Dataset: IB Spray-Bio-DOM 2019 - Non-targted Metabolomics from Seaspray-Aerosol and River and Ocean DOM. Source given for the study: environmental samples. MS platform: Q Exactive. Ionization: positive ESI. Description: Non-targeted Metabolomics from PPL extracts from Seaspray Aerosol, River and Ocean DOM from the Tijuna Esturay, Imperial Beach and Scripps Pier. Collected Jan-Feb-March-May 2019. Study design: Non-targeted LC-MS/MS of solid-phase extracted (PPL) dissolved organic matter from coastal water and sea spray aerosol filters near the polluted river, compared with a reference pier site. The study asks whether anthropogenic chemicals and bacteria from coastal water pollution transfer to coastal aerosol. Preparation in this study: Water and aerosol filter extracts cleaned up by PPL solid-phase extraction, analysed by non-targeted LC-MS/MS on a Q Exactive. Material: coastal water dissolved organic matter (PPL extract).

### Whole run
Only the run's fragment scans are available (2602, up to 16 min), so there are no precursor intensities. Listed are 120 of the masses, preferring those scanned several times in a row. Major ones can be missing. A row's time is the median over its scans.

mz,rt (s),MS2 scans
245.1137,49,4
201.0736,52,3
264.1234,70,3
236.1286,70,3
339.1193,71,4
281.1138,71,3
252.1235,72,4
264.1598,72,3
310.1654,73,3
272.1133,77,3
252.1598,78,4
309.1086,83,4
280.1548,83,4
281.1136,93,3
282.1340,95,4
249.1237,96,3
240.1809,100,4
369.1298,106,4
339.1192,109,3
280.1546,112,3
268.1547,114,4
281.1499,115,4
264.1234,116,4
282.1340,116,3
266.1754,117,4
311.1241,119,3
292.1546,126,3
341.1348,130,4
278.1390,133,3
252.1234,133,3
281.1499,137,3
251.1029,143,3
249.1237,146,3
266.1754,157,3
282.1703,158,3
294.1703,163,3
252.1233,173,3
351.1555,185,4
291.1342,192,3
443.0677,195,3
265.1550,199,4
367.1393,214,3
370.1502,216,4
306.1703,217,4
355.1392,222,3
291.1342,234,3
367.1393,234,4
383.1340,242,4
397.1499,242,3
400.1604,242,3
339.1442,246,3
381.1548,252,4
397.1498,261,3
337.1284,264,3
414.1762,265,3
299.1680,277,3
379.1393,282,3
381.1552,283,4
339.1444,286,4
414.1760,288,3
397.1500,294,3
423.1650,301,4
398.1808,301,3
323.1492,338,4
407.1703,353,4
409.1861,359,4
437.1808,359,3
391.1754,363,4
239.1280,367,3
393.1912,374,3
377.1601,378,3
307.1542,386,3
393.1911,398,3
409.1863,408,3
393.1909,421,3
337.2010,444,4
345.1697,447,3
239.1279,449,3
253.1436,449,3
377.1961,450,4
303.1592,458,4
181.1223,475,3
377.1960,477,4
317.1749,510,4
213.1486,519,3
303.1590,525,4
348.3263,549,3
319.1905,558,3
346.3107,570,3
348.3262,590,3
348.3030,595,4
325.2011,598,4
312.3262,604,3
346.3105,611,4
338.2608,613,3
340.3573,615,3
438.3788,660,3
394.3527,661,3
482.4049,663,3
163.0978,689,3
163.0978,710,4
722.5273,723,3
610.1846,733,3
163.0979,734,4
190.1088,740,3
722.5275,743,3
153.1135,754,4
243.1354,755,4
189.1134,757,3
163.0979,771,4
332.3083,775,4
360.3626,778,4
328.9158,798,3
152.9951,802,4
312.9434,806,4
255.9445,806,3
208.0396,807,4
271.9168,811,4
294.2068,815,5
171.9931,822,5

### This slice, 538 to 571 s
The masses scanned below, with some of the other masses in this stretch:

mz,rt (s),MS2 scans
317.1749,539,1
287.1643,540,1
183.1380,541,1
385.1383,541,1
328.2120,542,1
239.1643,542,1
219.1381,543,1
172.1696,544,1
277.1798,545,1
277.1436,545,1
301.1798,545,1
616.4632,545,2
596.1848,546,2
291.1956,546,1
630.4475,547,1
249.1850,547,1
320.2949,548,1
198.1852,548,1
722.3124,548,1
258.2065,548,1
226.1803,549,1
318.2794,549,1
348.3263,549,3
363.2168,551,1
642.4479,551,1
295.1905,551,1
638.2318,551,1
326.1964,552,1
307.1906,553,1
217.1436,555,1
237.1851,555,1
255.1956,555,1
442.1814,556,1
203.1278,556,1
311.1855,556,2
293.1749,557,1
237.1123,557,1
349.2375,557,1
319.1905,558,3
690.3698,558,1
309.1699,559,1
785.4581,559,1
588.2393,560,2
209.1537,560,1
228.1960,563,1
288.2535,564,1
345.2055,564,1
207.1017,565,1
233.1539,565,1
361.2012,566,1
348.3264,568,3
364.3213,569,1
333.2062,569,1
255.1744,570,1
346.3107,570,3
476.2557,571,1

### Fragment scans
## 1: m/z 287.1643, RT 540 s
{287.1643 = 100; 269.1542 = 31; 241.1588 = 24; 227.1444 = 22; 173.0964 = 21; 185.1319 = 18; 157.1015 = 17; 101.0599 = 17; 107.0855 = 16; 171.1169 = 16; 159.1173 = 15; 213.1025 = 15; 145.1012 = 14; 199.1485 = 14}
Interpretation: The ion is C18H23O3+.

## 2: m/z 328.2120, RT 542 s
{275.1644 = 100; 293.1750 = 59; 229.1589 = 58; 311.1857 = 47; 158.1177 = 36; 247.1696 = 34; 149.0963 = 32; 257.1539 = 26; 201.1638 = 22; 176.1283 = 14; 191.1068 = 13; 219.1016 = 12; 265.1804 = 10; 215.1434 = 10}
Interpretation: The ion is C17H30NO5+.

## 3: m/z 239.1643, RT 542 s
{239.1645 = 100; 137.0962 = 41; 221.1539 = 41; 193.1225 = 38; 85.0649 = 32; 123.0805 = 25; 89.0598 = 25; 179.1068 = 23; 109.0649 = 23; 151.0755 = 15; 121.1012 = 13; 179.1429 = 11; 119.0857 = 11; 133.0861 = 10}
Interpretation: Likely formula C14H22O3 ([M+H]+, ion C14H23O3+).

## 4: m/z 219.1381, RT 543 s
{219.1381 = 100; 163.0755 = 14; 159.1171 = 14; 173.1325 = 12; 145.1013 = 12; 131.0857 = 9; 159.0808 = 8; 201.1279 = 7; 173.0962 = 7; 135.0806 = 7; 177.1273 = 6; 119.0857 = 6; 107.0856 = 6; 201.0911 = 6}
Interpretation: The ion is C14H19O2+.

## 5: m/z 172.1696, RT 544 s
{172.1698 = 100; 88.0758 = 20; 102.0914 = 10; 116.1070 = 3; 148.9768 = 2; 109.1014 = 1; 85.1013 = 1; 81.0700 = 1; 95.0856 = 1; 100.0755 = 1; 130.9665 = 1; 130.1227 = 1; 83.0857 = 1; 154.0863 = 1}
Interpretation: Likely formula C10H21NO ([M+H]+, ion C10H22NO+).
Candidates for C10H21NO [M+H]+, with the chance of each: Decanamide, CCCCCCCCCC(N)=O 12%; N,N-Dimethyloctanamide, CCCCCCCC(=O)N(C)C 7%; not listed 81%

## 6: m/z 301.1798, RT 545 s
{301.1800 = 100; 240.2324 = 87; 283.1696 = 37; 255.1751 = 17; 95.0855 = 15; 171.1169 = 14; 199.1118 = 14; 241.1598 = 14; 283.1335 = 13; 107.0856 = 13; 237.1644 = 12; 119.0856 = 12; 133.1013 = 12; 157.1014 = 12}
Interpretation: Losses from the precursor: H2O to 283.1696, CH2O2 to 255.1751, C2H4O2 to 241.1598, CH2O2 + H2O to 237.1644. The ion is C19H25O3+.

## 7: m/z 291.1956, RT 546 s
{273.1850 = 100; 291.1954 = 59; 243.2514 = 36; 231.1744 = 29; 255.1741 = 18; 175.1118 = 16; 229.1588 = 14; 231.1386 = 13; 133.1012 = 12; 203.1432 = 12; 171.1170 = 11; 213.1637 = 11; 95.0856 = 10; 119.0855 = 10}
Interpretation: Likely formula C18H26O3 ([M+H]+, ion C18H27O3+).

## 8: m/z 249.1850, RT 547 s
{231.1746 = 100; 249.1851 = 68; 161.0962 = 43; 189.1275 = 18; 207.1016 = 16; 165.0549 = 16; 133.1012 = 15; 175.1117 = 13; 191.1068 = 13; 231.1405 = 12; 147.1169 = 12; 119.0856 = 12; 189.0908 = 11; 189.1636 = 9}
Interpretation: The ion is C16H25O2+.

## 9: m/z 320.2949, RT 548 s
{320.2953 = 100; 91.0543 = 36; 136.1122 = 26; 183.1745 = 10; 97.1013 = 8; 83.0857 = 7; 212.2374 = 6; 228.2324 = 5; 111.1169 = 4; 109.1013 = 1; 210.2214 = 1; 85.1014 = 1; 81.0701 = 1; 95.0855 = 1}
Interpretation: Peaks explained: 212.2374 C14H30N+, 183.1745 C12H23O+, 136.1122 C9H14N+, 97.1013 C7H13+, 91.0543 C7H7+, 83.0857 C6H11+. Likely formula C21H38NO ([M]+, ion C21H38NO+). Class: Benzene and substituted derivatives.

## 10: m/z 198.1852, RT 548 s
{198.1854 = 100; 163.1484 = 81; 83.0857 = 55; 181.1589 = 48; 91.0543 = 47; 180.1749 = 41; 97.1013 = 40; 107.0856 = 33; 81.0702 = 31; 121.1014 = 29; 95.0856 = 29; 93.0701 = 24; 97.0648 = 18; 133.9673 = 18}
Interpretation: Assigned product ions: 181.1589 C12H21O+, 180.1749 C12H22N+, 163.1484 C12H19+, 97.1013 C7H13+, 91.0543 C7H7+, 83.0857 C6H11+. The ion is C12H24NO+.

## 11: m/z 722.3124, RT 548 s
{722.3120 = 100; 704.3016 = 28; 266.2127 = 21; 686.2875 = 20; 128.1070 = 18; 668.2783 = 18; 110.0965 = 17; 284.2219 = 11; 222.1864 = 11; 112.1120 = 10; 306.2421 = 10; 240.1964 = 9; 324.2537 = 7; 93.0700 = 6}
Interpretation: Losses from the precursor: H2O to 704.3016. By mass alone: 128.1070 C7H14NO+, 112.1120 C7H14N+, 110.0965 C7H12N+, 93.0700 C7H9+. No formula scored well. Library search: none.

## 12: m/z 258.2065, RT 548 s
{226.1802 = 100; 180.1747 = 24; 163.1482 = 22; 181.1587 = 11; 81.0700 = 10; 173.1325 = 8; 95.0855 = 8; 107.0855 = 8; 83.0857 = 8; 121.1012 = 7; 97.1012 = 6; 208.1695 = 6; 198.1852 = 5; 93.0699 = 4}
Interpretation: Assigned ions: 226.1802 C13H24NO2+, 180.1747 C12H22N+. The ion is C14H28NO3+. Class: Fatty Acyls.

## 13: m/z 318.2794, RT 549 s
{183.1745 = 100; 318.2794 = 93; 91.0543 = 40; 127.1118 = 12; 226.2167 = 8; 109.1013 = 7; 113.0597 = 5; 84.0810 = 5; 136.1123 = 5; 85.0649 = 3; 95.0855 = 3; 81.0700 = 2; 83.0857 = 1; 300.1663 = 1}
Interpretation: The ion is C21H36NO+. Class: Benzene and substituted derivatives.

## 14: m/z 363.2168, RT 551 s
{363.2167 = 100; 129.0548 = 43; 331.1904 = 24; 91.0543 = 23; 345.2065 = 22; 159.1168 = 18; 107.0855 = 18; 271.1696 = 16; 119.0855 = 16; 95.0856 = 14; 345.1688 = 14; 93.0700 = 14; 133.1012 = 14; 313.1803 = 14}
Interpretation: The ion is C21H31O5+.

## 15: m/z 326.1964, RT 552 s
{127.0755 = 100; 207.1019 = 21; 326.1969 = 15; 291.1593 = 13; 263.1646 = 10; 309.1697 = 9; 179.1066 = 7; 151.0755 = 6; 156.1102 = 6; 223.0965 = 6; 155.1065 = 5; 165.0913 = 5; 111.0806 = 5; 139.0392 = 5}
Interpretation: The ion is C17H28NO5+.

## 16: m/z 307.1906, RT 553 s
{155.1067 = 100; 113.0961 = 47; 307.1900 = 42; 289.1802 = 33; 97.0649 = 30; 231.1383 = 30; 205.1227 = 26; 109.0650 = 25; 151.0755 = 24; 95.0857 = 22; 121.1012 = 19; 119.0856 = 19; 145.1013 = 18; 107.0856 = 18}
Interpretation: Assigned ions: 155.1067 C9H15O2+, 113.0961 C7H13O+. The ion is C18H27O4+.

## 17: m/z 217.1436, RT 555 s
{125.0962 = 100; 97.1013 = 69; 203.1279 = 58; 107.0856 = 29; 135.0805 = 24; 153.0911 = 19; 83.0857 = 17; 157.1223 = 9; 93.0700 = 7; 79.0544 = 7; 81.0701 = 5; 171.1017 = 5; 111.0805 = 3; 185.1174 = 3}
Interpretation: Likely formula C11H20O4 ([M+H]+, ion C11H21O4+). Class: Fatty Acyls.
Candidates for C11H20O4 [M+H]+, with the chance of each: Dimethyl azelate, COC(=O)CCCCCCCC(=O)OC 58%; 10-Methoxy-10-oxodecanoic acid, COC(=O)CCCCCCCCC(=O)O 4%; not listed 38%

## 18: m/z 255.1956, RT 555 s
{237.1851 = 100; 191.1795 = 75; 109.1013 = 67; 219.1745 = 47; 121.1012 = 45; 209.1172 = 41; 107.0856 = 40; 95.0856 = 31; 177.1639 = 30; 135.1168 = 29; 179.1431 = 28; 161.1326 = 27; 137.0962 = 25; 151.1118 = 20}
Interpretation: The ion is C15H27O3+.

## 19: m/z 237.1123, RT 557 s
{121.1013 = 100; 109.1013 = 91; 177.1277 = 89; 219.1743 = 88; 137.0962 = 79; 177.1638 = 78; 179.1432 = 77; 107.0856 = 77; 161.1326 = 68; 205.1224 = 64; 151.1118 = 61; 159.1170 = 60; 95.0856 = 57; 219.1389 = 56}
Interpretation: The ion is C13H17O4+.

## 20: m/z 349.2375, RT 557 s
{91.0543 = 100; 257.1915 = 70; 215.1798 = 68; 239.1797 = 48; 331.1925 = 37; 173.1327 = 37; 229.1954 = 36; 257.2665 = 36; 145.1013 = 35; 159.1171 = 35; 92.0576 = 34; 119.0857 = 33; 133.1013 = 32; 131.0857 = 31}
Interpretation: Assigned ions: 239.1797 C18H23+, 215.1798 C16H23+, 91.0543 C7H7+. The ion is C21H33O4+.

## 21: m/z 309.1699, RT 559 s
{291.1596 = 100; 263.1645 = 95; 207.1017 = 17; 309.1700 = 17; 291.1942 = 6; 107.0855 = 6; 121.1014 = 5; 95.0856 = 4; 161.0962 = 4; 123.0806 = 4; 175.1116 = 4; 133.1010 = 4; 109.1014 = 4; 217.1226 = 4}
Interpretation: Likely formula C17H24O5 ([M+H]+, ion C17H25O5+).

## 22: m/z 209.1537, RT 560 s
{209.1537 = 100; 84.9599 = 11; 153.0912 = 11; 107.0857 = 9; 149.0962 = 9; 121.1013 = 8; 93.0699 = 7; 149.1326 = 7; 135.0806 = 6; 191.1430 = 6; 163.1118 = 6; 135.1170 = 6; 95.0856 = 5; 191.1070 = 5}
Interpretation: Losses from the precursor: H2O to 191.1430, C2H6O to 163.1118, C4H8 to 153.0912, C2H4O2 to 149.1326. The ion is C13H21O2+.

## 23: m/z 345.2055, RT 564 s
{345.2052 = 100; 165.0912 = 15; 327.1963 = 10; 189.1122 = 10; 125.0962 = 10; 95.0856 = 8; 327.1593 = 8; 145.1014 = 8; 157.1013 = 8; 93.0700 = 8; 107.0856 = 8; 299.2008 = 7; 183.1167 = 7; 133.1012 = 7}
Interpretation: Best ion formula, uncertain: C21H29O4+.

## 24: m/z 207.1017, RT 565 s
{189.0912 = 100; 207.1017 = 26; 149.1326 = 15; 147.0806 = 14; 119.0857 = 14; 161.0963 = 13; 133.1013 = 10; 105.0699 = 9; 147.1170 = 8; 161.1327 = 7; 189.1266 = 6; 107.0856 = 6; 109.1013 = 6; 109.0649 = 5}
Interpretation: The ion is C12H15O3+.

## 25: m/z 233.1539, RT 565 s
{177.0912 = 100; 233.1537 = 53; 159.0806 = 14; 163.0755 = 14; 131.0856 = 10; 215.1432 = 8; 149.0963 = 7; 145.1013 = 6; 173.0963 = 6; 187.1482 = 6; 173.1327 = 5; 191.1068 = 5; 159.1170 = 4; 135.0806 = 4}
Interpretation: The ion is C15H21O2+.

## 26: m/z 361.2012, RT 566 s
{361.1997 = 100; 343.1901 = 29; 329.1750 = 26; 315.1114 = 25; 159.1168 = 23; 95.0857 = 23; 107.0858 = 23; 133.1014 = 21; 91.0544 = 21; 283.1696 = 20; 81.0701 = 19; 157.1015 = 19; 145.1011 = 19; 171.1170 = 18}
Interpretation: Assigned ions: 343.1901 C21H27O4+, 329.1750 C20H25O4+, 159.1168 C12H15+, 95.0857 C7H11+. The ion is C21H29O5+.

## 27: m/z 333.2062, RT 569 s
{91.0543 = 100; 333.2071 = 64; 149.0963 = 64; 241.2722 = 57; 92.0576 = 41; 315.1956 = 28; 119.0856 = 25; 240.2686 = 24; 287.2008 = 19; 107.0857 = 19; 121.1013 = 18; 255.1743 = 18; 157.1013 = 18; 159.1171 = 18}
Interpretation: The ion is C20H29O4+.

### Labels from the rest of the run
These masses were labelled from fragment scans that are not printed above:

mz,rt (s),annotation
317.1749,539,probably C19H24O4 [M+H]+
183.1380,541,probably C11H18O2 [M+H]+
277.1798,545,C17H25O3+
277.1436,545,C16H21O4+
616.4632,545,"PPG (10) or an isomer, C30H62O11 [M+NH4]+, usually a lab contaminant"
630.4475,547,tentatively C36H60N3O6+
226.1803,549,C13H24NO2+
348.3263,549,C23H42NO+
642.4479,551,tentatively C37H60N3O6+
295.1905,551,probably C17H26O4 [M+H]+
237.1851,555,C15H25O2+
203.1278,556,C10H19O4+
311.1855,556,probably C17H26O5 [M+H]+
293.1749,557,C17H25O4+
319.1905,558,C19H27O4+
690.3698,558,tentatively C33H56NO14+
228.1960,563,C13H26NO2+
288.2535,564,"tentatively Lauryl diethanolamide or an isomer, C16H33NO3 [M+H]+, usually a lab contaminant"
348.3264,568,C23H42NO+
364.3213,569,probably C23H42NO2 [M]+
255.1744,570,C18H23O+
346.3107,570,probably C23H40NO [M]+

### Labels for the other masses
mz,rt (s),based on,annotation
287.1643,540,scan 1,C18H23O3+
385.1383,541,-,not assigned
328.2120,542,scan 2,C17H30NO5+
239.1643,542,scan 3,probably C14H22O3 [M+H]+
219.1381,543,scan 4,C14H19O2+
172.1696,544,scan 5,probably C10H21NO [M+H]+
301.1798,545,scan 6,C19H25O3+
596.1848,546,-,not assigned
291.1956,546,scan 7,probably C18H26O3 [M+H]+
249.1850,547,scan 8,C16H25O2+
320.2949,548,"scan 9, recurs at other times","probably C21H38NO [M]+ (perhaps background, or a peak's tail)"
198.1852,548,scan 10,C12H24NO+
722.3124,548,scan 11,not assigned
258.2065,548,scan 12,C14H28NO3+
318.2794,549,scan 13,C21H36NO+
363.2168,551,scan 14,C21H31O5+
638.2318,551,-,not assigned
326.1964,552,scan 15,C17H28NO5+
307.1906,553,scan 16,C18H27O4+
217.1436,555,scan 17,probably C11H20O4 [M+H]+
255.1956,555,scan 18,C15H27O3+
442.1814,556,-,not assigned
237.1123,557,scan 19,C13H17O4+
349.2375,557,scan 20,C21H33O4+
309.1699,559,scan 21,probably C17H24O5 [M+H]+
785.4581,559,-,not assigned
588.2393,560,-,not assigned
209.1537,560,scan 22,C13H21O2+
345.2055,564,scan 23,tentatively C21H29O4+
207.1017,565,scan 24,C12H15O3+
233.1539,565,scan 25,C15H21O2+
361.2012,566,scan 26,C21H29O5+
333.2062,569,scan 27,C20H29O4+
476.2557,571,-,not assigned